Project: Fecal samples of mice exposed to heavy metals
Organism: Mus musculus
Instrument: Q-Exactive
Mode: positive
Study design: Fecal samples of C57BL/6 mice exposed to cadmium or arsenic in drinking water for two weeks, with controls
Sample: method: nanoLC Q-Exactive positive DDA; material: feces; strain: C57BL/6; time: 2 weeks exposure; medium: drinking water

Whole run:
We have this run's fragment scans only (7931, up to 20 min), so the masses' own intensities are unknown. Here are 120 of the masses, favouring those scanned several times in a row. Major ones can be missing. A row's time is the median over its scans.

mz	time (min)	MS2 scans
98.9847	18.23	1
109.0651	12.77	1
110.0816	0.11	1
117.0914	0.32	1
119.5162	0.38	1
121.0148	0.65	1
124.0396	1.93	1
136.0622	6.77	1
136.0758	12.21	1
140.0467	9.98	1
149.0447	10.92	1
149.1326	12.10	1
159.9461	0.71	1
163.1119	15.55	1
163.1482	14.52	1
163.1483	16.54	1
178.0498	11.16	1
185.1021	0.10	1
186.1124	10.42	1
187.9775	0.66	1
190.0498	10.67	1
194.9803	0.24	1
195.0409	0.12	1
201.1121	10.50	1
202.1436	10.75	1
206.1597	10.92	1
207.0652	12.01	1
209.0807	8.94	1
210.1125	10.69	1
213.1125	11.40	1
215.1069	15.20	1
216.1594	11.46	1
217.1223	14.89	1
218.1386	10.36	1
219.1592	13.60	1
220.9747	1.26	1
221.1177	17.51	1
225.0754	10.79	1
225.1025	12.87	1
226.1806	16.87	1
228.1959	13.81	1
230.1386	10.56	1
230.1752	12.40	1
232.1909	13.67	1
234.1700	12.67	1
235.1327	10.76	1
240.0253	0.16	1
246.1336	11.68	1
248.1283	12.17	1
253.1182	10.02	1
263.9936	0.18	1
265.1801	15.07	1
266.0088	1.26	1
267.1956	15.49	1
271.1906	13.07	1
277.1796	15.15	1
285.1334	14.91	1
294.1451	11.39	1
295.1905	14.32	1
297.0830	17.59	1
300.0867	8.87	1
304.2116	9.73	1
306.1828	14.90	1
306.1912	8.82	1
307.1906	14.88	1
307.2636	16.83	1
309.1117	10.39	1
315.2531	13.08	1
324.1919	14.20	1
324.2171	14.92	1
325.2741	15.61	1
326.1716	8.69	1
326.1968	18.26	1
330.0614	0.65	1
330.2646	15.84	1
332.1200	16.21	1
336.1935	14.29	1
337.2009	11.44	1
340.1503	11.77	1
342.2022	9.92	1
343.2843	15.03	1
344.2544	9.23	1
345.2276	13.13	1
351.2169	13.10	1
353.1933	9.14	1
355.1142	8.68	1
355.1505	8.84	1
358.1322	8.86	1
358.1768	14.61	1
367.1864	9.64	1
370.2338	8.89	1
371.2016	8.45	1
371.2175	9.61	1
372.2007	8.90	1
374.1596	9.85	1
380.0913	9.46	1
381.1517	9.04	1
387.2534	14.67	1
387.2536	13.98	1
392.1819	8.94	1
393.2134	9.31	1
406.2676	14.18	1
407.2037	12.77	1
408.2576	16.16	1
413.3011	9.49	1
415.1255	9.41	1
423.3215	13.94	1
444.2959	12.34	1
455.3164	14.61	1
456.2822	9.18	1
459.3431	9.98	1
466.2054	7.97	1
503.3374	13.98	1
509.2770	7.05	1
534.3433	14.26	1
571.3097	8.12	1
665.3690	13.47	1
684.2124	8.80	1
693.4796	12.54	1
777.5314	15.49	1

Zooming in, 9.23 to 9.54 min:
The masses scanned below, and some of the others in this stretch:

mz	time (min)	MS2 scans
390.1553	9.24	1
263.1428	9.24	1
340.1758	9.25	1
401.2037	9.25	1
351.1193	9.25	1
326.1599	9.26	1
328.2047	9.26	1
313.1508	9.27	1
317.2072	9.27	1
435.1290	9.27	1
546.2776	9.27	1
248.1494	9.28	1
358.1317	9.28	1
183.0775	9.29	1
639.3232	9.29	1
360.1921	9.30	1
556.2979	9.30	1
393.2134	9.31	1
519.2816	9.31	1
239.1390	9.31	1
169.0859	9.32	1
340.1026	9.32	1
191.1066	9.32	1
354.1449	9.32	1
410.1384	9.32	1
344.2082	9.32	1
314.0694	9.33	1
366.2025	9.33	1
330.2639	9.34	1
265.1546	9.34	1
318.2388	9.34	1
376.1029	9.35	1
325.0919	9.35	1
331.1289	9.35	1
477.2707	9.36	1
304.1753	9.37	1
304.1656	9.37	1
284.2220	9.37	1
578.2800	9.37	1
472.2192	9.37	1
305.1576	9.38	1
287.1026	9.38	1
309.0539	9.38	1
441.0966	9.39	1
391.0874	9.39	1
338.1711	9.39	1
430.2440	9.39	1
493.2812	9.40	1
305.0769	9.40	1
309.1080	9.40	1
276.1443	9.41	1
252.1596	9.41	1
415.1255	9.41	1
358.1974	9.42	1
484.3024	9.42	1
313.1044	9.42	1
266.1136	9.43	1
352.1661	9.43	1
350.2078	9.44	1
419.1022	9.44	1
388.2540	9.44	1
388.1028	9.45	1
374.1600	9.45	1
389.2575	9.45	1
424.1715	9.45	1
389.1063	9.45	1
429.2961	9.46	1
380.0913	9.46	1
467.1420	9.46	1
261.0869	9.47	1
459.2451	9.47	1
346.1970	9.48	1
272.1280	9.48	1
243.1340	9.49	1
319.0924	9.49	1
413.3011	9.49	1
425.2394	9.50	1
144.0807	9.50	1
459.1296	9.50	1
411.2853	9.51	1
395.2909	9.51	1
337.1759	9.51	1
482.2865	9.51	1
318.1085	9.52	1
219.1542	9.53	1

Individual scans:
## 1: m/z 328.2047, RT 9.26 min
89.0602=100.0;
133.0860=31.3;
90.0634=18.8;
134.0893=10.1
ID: C14H30O8, seen as [M+H]+; assigned to heptaethylene glycol, OCCOCCOCCOCCOCCOCCOCCO. The selected precursor is its M+1 isotope peak.

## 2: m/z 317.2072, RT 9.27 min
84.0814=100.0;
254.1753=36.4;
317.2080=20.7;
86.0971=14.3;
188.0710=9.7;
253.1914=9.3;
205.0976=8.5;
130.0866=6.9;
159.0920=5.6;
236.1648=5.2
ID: Ion C15H29N2O5+, likely [M+H]+ of C15H28N2O5; structure open.
Peak assignments:
317.2080 C15H29N2O5+ precursor
254.1753 C14H24NO3+
253.1914 C14H25N2O2+
236.1648 C14H22NO2+
159.0920 C10H11N2+
130.0866 C6H12NO2+
86.0971 C5H12N+
84.0814 C5H10N+
Chance of each structure for C15H28N2O5 [M+H]+:
9-[[(5S)-5-amino-5-carboxypentyl]amino]-9-oxononanoic acid, NC(CCCCNC(=O)CCCCCCCC(=O)O)C(=O)O (19%)
9-[[(1S)-5-amino-1-carboxypentyl]amino]-9-oxononanoic acid, NCCCCC(NC(=O)CCCCCCCC(=O)O)C(=O)O (in silico) (6%)
other (75%)

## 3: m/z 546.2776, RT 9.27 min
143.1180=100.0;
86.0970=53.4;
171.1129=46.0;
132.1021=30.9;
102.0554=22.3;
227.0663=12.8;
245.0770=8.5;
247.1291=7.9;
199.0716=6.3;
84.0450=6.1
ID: Ion formula C23H40N5O10+; adduct and structure open.
Peak assignments:
247.1291 C10H19N2O5+
245.0770 C9H13N2O6+
227.0663 C9H11N2O5+
199.0716 C8H11N2O4+
171.1129 C8H15N2O2+
143.1180 C7H15N2O+
132.1021 C6H14NO2+
102.0554 C4H8NO2+
86.0970 C5H12N+
84.0450 C4H6NO+

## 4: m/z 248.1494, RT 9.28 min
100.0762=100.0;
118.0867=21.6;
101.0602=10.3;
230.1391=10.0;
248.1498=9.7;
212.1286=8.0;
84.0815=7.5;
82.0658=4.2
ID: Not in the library, but it fragments like Hopantenic acid (CC(C)(CO)C(O)C(=O)NCCCC(=O)O) offset by +14.0157 = +CH2. (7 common, 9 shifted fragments) Formula C11H21NO5, [M+H]+. Likely change: one more CH2 (methylated form or homolog). The link is tentative.
Peak assignments:
248.1498 C11H22NO5+ precursor
230.1391 C11H20NO4+
212.1286 C11H18NO3+
118.0867 C5H12NO2+
101.0602 C5H9O2+
100.0762 C5H10NO+

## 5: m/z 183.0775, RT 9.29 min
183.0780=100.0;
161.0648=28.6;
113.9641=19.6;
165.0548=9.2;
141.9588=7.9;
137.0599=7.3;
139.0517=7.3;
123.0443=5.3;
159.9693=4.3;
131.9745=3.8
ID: Tentative composition C6H16O4P+. This spectrum alone may not be enough to confirm it.

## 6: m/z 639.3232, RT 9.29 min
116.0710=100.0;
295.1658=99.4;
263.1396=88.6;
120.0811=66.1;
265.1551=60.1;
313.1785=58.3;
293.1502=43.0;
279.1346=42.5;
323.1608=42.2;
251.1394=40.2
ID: Ion C30H47N4O11+, likely [M+H]+ of C30H46N4O11; structure open. Class: Carboxylic acids and derivatives.
Peak assignments:
323.1608 C16H23N2O5+
313.1785 C15H25N2O5+
295.1658 C15H23N2O4+
293.1502 C15H21N2O4+
279.1346 C14H19N2O4+
265.1551 C14H21N2O3+
263.1396 C14H19N2O3+
251.1394 C13H19N2O3+
120.0811 C8H10N+
116.0710 C5H10NO2+
Chance of each structure for C30H46N4O11 [M+H]+:
CC(C)CC(NC(=O)C(NCC(=O)C(O)C(O)C(O)CO)C(C)O)C(=O)NC(Cc1ccccc1)C(=O)N1CCCC1C(=O)O (in silico) (18%)
other (82%)

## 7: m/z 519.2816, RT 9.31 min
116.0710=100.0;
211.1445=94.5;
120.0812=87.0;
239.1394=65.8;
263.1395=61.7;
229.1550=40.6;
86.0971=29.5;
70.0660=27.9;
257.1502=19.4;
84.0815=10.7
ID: Ion C26H39N4O7+, likely [M+H]+ of C26H38N4O7; structure open.
Peak assignments:
263.1395 C14H19N2O3+
257.1502 C12H21N2O4+
239.1394 C12H19N2O3+
229.1550 C11H21N2O3+
211.1445 C11H19N2O2+
120.0812 C8H10N+
116.0710 C5H10NO2+
86.0971 C5H12N+
84.0815 C5H10N+
70.0660 C4H8N+

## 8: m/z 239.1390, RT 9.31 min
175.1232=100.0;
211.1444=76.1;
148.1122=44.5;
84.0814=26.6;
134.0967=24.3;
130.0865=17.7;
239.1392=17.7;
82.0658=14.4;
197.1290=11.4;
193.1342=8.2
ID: Tentative composition C12H19N2O3+. Class: Carboxylic acids and derivatives.
Peak assignments:
239.1392 C12H19N2O3+ precursor
211.1444 C11H19N2O2+
197.1290 C10H17N2O2+
193.1342 C11H17N2O+
175.1232 C11H15N2+
148.1122 C10H14N+
134.0967 C9H12N+
130.0865 C6H12NO2+
84.0814 C5H10N+
82.0658 C5H8N+

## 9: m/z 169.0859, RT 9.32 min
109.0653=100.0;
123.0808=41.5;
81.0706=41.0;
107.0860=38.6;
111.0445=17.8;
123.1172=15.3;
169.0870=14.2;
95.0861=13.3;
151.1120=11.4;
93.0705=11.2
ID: Ion formula C9H13O3+; adduct and structure open. Possibly formed in the source.
Peak assignments:
169.0870 C9H13O3+ precursor
123.0808 C8H11O+
111.0445 C6H7O2+
109.0653 C7H9O+
107.0860 C8H11+
95.0861 C7H11+
93.0705 C7H9+
81.0706 C6H9+

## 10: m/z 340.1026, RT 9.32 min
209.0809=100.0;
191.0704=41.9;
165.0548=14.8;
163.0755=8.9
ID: The ion is best explained as C15H18NO8+.
Peak assignments:
209.0809 C11H13O4+
191.0704 C11H11O3+
165.0548 C9H9O3+
163.0755 C10H11O2+

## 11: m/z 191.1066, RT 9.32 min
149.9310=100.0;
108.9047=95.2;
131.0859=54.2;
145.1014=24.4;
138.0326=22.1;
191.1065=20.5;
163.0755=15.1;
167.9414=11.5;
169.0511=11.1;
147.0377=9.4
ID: Ion formula C12H15O2+; adduct and structure open. This scan alone may not settle the call. Some main peaks are unassigned, so the spectrum may be mixed.

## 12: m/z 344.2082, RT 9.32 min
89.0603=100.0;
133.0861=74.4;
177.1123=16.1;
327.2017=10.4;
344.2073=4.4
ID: Ion formula C17H30NO6+; adduct and structure open.
Peak assignments:
344.2073 C17H30NO6+ precursor
177.1123 C8H17O4+
133.0861 C6H13O3+
89.0603 C4H9O2+

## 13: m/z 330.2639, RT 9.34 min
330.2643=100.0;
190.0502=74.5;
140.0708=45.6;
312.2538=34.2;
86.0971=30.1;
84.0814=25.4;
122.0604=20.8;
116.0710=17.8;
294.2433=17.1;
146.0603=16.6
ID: Ion formula C18H36NO4+; adduct and structure open.
Peak assignments:
330.2643 C18H36NO4+ precursor
312.2538 C18H34NO3+
294.2433 C18H32NO2+
140.0708 C7H10NO2+
122.0604 C7H8NO+
116.0710 C5H10NO2+
86.0971 C5H12N+
84.0814 C5H10N+

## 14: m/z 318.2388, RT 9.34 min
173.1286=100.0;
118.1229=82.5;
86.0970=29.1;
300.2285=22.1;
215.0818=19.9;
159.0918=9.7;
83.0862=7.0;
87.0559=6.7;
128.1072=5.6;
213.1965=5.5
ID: Ion C15H32N3O4+, likely [M+H]+ of C15H31N3O4; structure open.
Peak assignments:
300.2285 C15H30N3O3+
213.1965 C12H25N2O+
173.1286 C8H17N2O2+
159.0918 C10H11N2+
128.1072 C7H14NO+
118.1229 C6H16NO+
87.0559 C3H7N2O+
86.0970 C5H12N+
83.0862 C6H11+

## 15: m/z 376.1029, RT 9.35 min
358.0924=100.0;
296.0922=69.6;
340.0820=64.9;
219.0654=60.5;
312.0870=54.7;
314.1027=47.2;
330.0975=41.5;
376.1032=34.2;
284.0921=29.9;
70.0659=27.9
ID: Ion formula C18H18NO8+; adduct and structure open.
Peak assignments:
376.1032 C18H18NO8+ precursor
358.0924 C18H16NO7+
340.0820 C18H14NO6+
330.0975 C17H16NO6+
314.1027 C17H16NO5+
312.0870 C17H14NO5+
296.0922 C17H14NO4+
284.0921 C16H14NO4+
219.0654 C12H11O4+
70.0659 C4H8N+

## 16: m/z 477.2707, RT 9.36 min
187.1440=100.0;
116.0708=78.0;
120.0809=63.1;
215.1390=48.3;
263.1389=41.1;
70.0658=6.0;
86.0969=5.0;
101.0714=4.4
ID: Ion C24H37N4O6+, likely [M+H]+ of C24H36N4O6; structure open.
Peak assignments:
263.1389 C14H19N2O3+
215.1390 C10H19N2O3+
187.1440 C9H19N2O2+
120.0809 C8H10N+
116.0708 C5H10NO2+
101.0714 C4H9N2O+
86.0969 C5H12N+
70.0658 C4H8N+
Chance of each structure for C24H36N4O6 [M+H]+:
CCC(C)C(NC(=O)C(N)C(C)O)C(=O)NC(Cc1ccccc1)C(=O)N1CCCC1C(=O)O (in silico) (19%)
CC(C)CC(NC(=O)C(N)C(C)O)C(=O)NC(Cc1ccccc1)C(=O)N1CCCC1C(=O)O (in silico) (3%)
other (78%)

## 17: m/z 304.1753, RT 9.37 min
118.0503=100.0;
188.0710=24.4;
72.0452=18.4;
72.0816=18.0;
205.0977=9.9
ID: Tentative composition C14H26NO6+.
Peak assignments:
188.0710 C11H10NO2+
118.0503 C4H8NO3+
72.0816 C4H10N+
72.0452 C3H6NO+
Chance of each structure for C14H25NO6 [M+H]+:
CC(C)(C)OC(=O)CN(CC(=O)O)CC(=O)OC(C)(C)C (23%)
other (77%)

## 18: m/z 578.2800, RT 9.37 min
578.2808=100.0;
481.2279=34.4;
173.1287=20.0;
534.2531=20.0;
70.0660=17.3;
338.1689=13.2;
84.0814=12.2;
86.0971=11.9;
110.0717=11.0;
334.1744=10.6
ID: Ion C25H41N5NaO9+, likely [M+Na]+ of C25H41N5O9; structure open.
Peak assignments:
578.2808 C25H41N5NaO9+ precursor
534.2531 C23H37N5NaO8+
481.2279 C20H34N4NaO8+
173.1287 C8H17N2O2+
110.0717 C5H8N3+
86.0971 C5H12N+
84.0814 C5H10N+
70.0660 C4H8N+

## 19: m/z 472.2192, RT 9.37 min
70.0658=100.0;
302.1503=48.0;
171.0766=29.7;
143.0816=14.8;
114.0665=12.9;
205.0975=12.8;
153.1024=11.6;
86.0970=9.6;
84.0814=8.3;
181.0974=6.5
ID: Ion C23H30N5O6+, likely [M+H]+ of C23H29N5O6; structure open.
Peak assignments:
302.1503 C16H20N3O3+
205.0975 C11H13N2O2+
181.0974 C9H13N2O2+
171.0766 C7H11N2O3+
153.1024 C8H13N2O+
143.0816 C6H11N2O2+
114.0665 C4H8N3O+
86.0970 C5H12N+
84.0814 C5H10N+
70.0658 C4H8N+

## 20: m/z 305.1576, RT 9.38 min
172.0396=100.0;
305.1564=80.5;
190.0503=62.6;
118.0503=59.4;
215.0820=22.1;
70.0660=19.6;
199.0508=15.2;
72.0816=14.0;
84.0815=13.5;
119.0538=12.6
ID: Small ions: 118.0503 C4H8NO3+, 84.0815 C5H10N+, 72.0816 C4H10N+, 70.0660 C4H8N+. Possible markers: 70.0660 (proline immonium). Formula: undetermined. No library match.

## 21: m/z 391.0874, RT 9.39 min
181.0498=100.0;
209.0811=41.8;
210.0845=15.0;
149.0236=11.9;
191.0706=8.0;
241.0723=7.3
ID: Ion C15H19O12+, likely [M+H]+ of C15H18O12; structure open.
Peak assignments:
241.0723 C11H13O6+
209.0811 C11H13O4+
191.0706 C11H11O3+
181.0498 C9H9O4+
149.0236 C8H5O3+
Chance of each structure for C15H18O12 [M+H]+:
COc1cc(C(=O)OC(C(=O)O)C(O)C(O)C(O)C(=O)O)cc(OC)c1O (in silico) (16%)
COc1cc(C(=O)O)cc(OC)c1OC(=O)C(O)C(O)C(O)C(O)C(=O)O (in silico) (4%)
COC(=O)C(O)C(O)C(O)C(OC(=O)c1c(C)cc(O)c(O)c1O)C(=O)O (3%)
other (77%)

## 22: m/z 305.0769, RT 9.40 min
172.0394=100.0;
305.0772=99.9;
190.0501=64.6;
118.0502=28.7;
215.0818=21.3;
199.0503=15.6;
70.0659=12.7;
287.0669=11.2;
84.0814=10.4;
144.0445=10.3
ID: Ion C14H13N2O6+, likely [M+H]+ of C14H12N2O6; structure open.
Peak assignments:
305.0772 C14H13N2O6+ precursor
287.0669 C14H11N2O5+
215.0818 C12H11N2O2+
199.0503 C11H7N2O2+
190.0501 C10H8NO3+
172.0394 C10H6NO2+
144.0445 C9H6NO+
118.0502 C4H8NO3+
70.0659 C4H8N+
Chance of each structure for C14H12N2O6 [M+H]+:
2-(2-oxo-1,2-dihydroquinoline-4-carboxamido)succinic acid, O=C(O)CC(NC(=O)c1cc(O)nc2ccccc12)C(=O)O (17%)
other (83%)

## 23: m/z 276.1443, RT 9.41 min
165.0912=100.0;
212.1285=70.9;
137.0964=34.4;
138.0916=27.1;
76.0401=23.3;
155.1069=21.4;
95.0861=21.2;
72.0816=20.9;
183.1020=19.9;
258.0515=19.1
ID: Ion C12H22NO6+, likely [M+H]+ of C12H21NO6; structure open.
Peak assignments:
212.1285 C11H18NO3+
183.1020 C10H15O3+
165.0912 C10H13O2+
155.1069 C9H15O2+
138.0916 C8H12NO+
137.0964 C9H13O+
95.0861 C7H11+
76.0401 C2H6NO2+
72.0816 C4H10N+

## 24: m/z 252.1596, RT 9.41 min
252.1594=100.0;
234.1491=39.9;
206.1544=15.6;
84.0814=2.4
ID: Ion C14H22NO3+, likely [M+H]+ of C14H21NO3; structure open.
Peak assignments:
252.1594 C14H22NO3+ precursor
234.1491 C14H20NO2+
206.1544 C13H20NO+
84.0814 C5H10N+
Chance of each structure for C14H21NO3 [M+H]+:
CC(C)CC(NCCc1ccc(O)cc1)C(=O)O (10%)
8-(5-hydroxy-6-methyl-2-pyridinyl)octanoic acid, Cc1nc(CCCCCCCC(=O)O)ccc1O (6%)
2-[(2-hydroxy-2-phenylethyl)amino]-4-methylpentanoic acid, CC(C)CC(NCC(O)c1ccccc1)C(=O)O (5%)
other (79%)

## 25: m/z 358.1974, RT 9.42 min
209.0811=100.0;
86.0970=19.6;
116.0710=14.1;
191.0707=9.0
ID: Ion C16H28N3O6+, likely [M+H]+ of C16H27N3O6; structure open. Class: Carboxylic acids and derivatives.
Peak assignments:
209.0811 C11H13O4+
191.0707 C11H11O3+
116.0710 C5H10NO2+
86.0970 C5H12N+

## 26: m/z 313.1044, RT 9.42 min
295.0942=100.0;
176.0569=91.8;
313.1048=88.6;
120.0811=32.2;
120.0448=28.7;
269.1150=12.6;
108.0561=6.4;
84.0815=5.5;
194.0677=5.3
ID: [M+H]+, C14H12N6O3, Nc1nc(=O)c2nc(CNc3ccc(C(=O)O)cc3)cnc2[nH]1, Pteroic acid [level 2].
Peak assignments:
313.1048 C14H13N6O3+ precursor
295.0942 C14H11N6O2+
269.1150 C13H13N6O+
194.0677 C7H8N5O2+
176.0569 C7H6N5O+
120.0448 C7H6NO+
108.0561 C5H6N3+

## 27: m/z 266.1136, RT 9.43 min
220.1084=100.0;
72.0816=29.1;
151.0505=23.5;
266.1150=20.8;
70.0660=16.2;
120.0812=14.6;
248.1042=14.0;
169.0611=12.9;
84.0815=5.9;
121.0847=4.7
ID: Ion C12H16N3O4+, likely [M+H]+ of C12H15N3O4; structure open.
Peak assignments:
266.1150 C12H16N3O4+ precursor
248.1042 C12H14N3O3+
220.1084 C11H14N3O2+
169.0611 C7H9N2O3+
151.0505 C7H7N2O2+
120.0812 C8H10N+
84.0815 C5H10N+
72.0816 C4H10N+
70.0660 C4H8N+

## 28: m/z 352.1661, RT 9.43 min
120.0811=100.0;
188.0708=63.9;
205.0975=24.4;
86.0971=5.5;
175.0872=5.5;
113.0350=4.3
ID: [M+H]+ of H-phe-trp-oh (C20H21N3O3); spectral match. NC(Cc1ccccc1)C(=O)NC(Cc1c[nH]c2ccccc12)C(=O)O.
Peak assignments:
205.0975 C11H13N2O2+
188.0708 C11H10NO2+
175.0872 C10H11N2O+
120.0811 C8H10N+ phenylalanine immonium
86.0971 C5H12N+

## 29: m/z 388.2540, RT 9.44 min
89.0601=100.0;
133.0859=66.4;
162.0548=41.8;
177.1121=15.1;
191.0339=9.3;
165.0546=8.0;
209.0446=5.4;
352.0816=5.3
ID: Ion formula C16H38NO9+; adduct and structure open.
Peak assignments:
177.1121 C8H17O4+
165.0546 C9H9O3+
162.0548 C9H8NO2+
133.0859 C6H13O3+
89.0601 C4H9O2+

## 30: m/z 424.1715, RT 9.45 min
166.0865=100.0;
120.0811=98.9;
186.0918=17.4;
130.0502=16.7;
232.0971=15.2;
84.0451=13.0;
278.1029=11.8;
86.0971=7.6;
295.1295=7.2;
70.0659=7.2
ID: Ion C19H26N3O8+, likely [M+H]+ of C19H25N3O8; structure open. Class: Carboxylic acids and derivatives.
Peak assignments:
295.1295 C14H19N2O5+
278.1029 C14H16NO5+
232.0971 C13H14NO3+
186.0918 C12H12NO+
166.0865 C9H12NO2+
130.0502 C5H8NO3+
120.0811 C8H10N+
86.0971 C5H12N+
84.0451 C4H6NO+
70.0659 C4H8N+
Chance of each structure for C19H25N3O8 [M+H]+:
NC(CCC(=O)NC(CCC(=O)NC(Cc1ccccc1)C(=O)O)C(=O)O)C(=O)O (in silico) (17%)
NC(CCC(=O)NC(CCC(=O)O)C(=O)NC(Cc1ccccc1)C(=O)O)C(=O)O (in silico) (3%)
other (80%)

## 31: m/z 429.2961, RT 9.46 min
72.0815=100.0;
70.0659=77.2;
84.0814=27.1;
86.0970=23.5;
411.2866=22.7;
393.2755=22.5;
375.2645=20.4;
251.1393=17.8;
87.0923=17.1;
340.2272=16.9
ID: Ion C22H41N2O6+, likely [M+H]+ of C22H40N2O6; structure open.
Peak assignments:
411.2866 C22H39N2O5+
393.2755 C22H37N2O4+
375.2645 C22H35N2O3+
340.2272 C22H30NO2+
87.0923 C4H11N2+
86.0970 C5H12N+
84.0814 C5H10N+
72.0815 C4H10N+
70.0659 C4H8N+

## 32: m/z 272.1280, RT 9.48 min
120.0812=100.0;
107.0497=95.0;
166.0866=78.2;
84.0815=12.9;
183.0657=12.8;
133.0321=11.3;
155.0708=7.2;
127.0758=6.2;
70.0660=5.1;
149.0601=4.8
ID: Tentatively 2-[(2-hydroxyphenyl)methylamino]-3-phenylpropanoic acid, O=C(O)C(Cc1ccccc1)NCc1ccccc1O or a related isomer (C16H17NO3, [M+H]+).
Peak assignments:
166.0866 C9H12NO2+
155.0708 C8H11O3+
149.0601 C9H9O2+
127.0758 C7H11O2+
120.0812 C8H10N+
107.0497 C7H7O+
84.0815 C5H10N+
70.0660 C4H8N+
Chance of each structure for C16H17NO3 [M+H]+:
2-[(2-hydroxyphenyl)methylamino]-3-phenylpropanoic acid, O=C(O)C(Cc1ccccc1)NCc1ccccc1O (13%)
2-[(4-hydroxyphenyl)methylamino]-3-phenylpropanoic acid, O=C(O)C(Cc1ccccc1)NCc1ccc(O)cc1 (3%)
other (84%)

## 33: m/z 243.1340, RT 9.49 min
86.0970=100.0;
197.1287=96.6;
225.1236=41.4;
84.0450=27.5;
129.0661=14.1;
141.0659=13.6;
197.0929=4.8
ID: Ion C11H19N2O4+, likely [M+H]+ of C11H18N2O4; structure open.
Peak assignments:
225.1236 C11H17N2O3+
197.1287 C10H17N2O2+
197.0929 C9H13N2O3+
141.0659 C6H9N2O2+
129.0661 C5H9N2O2+
86.0970 C5H12N+
84.0450 C4H6NO+
Chance of each structure for C11H18N2O4 [M+H]+:
3-(5-butan-2-yl-3,6-dioxopiperazin-2-yl)propanoic acid, CCC(C)C1NC(=O)C(CCC(=O)O)NC1=O (7%)
PyroglutamylIsoleucine, CCC(C)C(NC(=O)C1CCC(=O)N1)C(=O)O (6%)
Pyroglutamylleucine, CC(C)CC(NC(=O)C1CCC(=O)N1)C(=O)O (5%)
other (82%)

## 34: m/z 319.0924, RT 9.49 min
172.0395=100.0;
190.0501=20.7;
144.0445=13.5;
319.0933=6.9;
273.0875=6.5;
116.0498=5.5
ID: Ion C15H15N2O6+, likely [M+H]+ of C15H14N2O6; structure open.
Peak assignments:
319.0933 C15H15N2O6+ precursor
273.0875 C14H13N2O4+
190.0501 C10H8NO3+
172.0395 C10H6NO2+
144.0445 C9H6NO+
116.0498 C8H6N+
Chance of each structure for C15H14N2O6 [M+H]+:
N#CC(=Cc1ccc(O)cc1)C(=O)NC(CCC(=O)O)C(=O)O (in silico) (12%)
O=C(O)CCC(NC(=O)c1cc(=O)[nH]c2ccccc12)C(=O)O (in silico) (7%)
other (81%)

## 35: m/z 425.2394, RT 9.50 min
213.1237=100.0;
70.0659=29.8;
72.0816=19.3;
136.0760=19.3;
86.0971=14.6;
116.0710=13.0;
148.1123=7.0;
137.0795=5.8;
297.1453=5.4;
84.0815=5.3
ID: Ion formula C20H33N4O6+; adduct and structure open.
Peak assignments:
297.1453 C14H21N2O5+
213.1237 C10H17N2O3+
148.1123 C10H14N+
136.0760 C8H10NO+
116.0710 C5H10NO2+
86.0971 C5H12N+
84.0815 C5H10N+
72.0816 C4H10N+
70.0659 C4H8N+

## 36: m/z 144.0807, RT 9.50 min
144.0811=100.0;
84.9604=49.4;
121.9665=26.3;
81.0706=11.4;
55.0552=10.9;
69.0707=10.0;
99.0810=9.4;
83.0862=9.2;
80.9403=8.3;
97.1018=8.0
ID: Tentative composition C10H10N+.

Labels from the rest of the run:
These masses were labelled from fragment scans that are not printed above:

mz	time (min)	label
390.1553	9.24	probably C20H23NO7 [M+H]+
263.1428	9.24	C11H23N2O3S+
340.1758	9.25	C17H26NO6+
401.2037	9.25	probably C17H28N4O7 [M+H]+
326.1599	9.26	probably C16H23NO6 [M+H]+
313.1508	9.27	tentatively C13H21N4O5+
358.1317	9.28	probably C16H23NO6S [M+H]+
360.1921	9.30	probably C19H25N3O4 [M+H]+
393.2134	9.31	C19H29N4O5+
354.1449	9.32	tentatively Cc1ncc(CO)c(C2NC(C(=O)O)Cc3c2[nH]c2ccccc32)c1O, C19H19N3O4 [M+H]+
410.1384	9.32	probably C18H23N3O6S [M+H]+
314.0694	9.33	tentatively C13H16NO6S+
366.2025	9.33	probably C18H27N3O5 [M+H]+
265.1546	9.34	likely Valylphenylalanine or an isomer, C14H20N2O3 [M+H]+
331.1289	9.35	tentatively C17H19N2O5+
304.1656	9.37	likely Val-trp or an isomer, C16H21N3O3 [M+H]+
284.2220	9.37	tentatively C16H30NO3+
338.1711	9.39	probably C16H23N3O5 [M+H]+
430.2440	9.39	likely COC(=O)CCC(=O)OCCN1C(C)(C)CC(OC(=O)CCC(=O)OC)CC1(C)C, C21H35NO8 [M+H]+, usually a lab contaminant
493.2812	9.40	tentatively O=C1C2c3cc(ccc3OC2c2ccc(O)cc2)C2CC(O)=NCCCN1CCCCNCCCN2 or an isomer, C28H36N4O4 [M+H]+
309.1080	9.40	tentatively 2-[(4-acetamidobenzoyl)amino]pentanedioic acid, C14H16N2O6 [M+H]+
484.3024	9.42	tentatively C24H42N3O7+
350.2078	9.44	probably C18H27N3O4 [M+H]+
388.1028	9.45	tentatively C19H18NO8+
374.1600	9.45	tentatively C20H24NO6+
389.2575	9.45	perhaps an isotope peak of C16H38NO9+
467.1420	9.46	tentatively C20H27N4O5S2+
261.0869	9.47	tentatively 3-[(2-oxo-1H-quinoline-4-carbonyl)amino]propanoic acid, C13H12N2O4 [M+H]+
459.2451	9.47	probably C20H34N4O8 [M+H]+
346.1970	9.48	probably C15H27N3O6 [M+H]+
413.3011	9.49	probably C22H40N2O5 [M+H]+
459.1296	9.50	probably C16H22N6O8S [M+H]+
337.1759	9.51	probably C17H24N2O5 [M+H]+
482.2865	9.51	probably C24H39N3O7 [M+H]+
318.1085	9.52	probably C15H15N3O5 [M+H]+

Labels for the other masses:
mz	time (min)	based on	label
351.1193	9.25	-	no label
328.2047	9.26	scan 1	perhaps an isotope peak of C14H31O8+
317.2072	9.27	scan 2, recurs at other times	probably C15H28N2O5 [M+H]+ (perhaps background, or a peak's tail)
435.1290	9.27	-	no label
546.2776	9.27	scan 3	C23H40N5O10+
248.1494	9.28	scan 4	probably C11H21NO5 [M+H]+
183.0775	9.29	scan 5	tentatively C6H16O4P+
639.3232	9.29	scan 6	probably C30H46N4O11 [M+H]+
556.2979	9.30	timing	probably [M+H]+ of the molecule that gives 578.2800 (C25H41N5O9)
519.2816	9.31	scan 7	probably C26H38N4O7 [M+H]+
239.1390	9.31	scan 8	tentatively C12H19N2O3+
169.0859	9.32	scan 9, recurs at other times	C9H13O3+ (perhaps background, or a peak's tail)
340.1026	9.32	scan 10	C15H18NO8+
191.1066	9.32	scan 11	probably C12H15O2+ (the spectrum may be mixed)
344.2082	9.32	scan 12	C17H30NO6+
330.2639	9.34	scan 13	C18H36NO4+
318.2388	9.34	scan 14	probably C15H31N3O4 [M+H]+
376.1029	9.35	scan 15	C18H18NO8+
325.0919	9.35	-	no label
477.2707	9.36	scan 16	probably C24H36N4O6 [M+H]+
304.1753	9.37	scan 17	tentatively C14H26NO6+
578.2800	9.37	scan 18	probably C25H41N5O9 [M+Na]+
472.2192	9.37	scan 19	probably C23H29N5O6 [M+H]+
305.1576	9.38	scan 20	no label
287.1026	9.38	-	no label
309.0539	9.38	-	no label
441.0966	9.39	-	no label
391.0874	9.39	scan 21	probably C15H18O12 [M+H]+
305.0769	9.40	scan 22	probably C14H12N2O6 [M+H]+
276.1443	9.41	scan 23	probably C12H21NO6 [M+H]+
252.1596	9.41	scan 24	probably C14H21NO3 [M+H]+
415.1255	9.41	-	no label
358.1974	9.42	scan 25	probably C16H27N3O6 [M+H]+
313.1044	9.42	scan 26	putatively Pteroic acid, C14H12N6O3 [M+H]+
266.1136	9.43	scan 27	probably C12H15N3O4 [M+H]+
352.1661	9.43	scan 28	putatively H-phe-trp-oh, C20H21N3O3 [M+H]+
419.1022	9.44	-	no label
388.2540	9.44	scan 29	C16H38NO9+
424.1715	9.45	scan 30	probably C19H25N3O8 [M+H]+
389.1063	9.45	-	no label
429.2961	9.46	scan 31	probably C22H40N2O6 [M+H]+
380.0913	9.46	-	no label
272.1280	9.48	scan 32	tentatively 2-[(2-hydroxyphenyl)methylamino]-3-phenylpropanoic acid or an isomer, C16H17NO3 [M+H]+
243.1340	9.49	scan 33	probably C11H18N2O4 [M+H]+
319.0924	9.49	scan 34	probably C15H14N2O6 [M+H]+
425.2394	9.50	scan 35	C20H33N4O6+
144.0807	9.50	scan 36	tentatively C10H10N+
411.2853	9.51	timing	probably [M+H-H2O]+ of the molecule that gives 429.2961 (C22H40N2O6)
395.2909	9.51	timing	probably [M+H-H2O]+ of the molecule that gives 413.3011 (C22H40N2O5)
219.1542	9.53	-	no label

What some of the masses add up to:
- At 9.37 min, 2 masses probably come from one molecule, C25H41N5O9: 578.2800 [M+Na]+ and 556.2979 [M+H]+.
- At 9.46 min, 2 masses probably come from one molecule, C22H40N2O6: 429.2961 [M+H]+ and 411.2853 [M+H-H2O]+.
- At 9.49 min, 2 masses probably come from one molecule, C22H40N2O5: 413.3011 [M+H]+ and 395.2909 [M+H-H2O]+.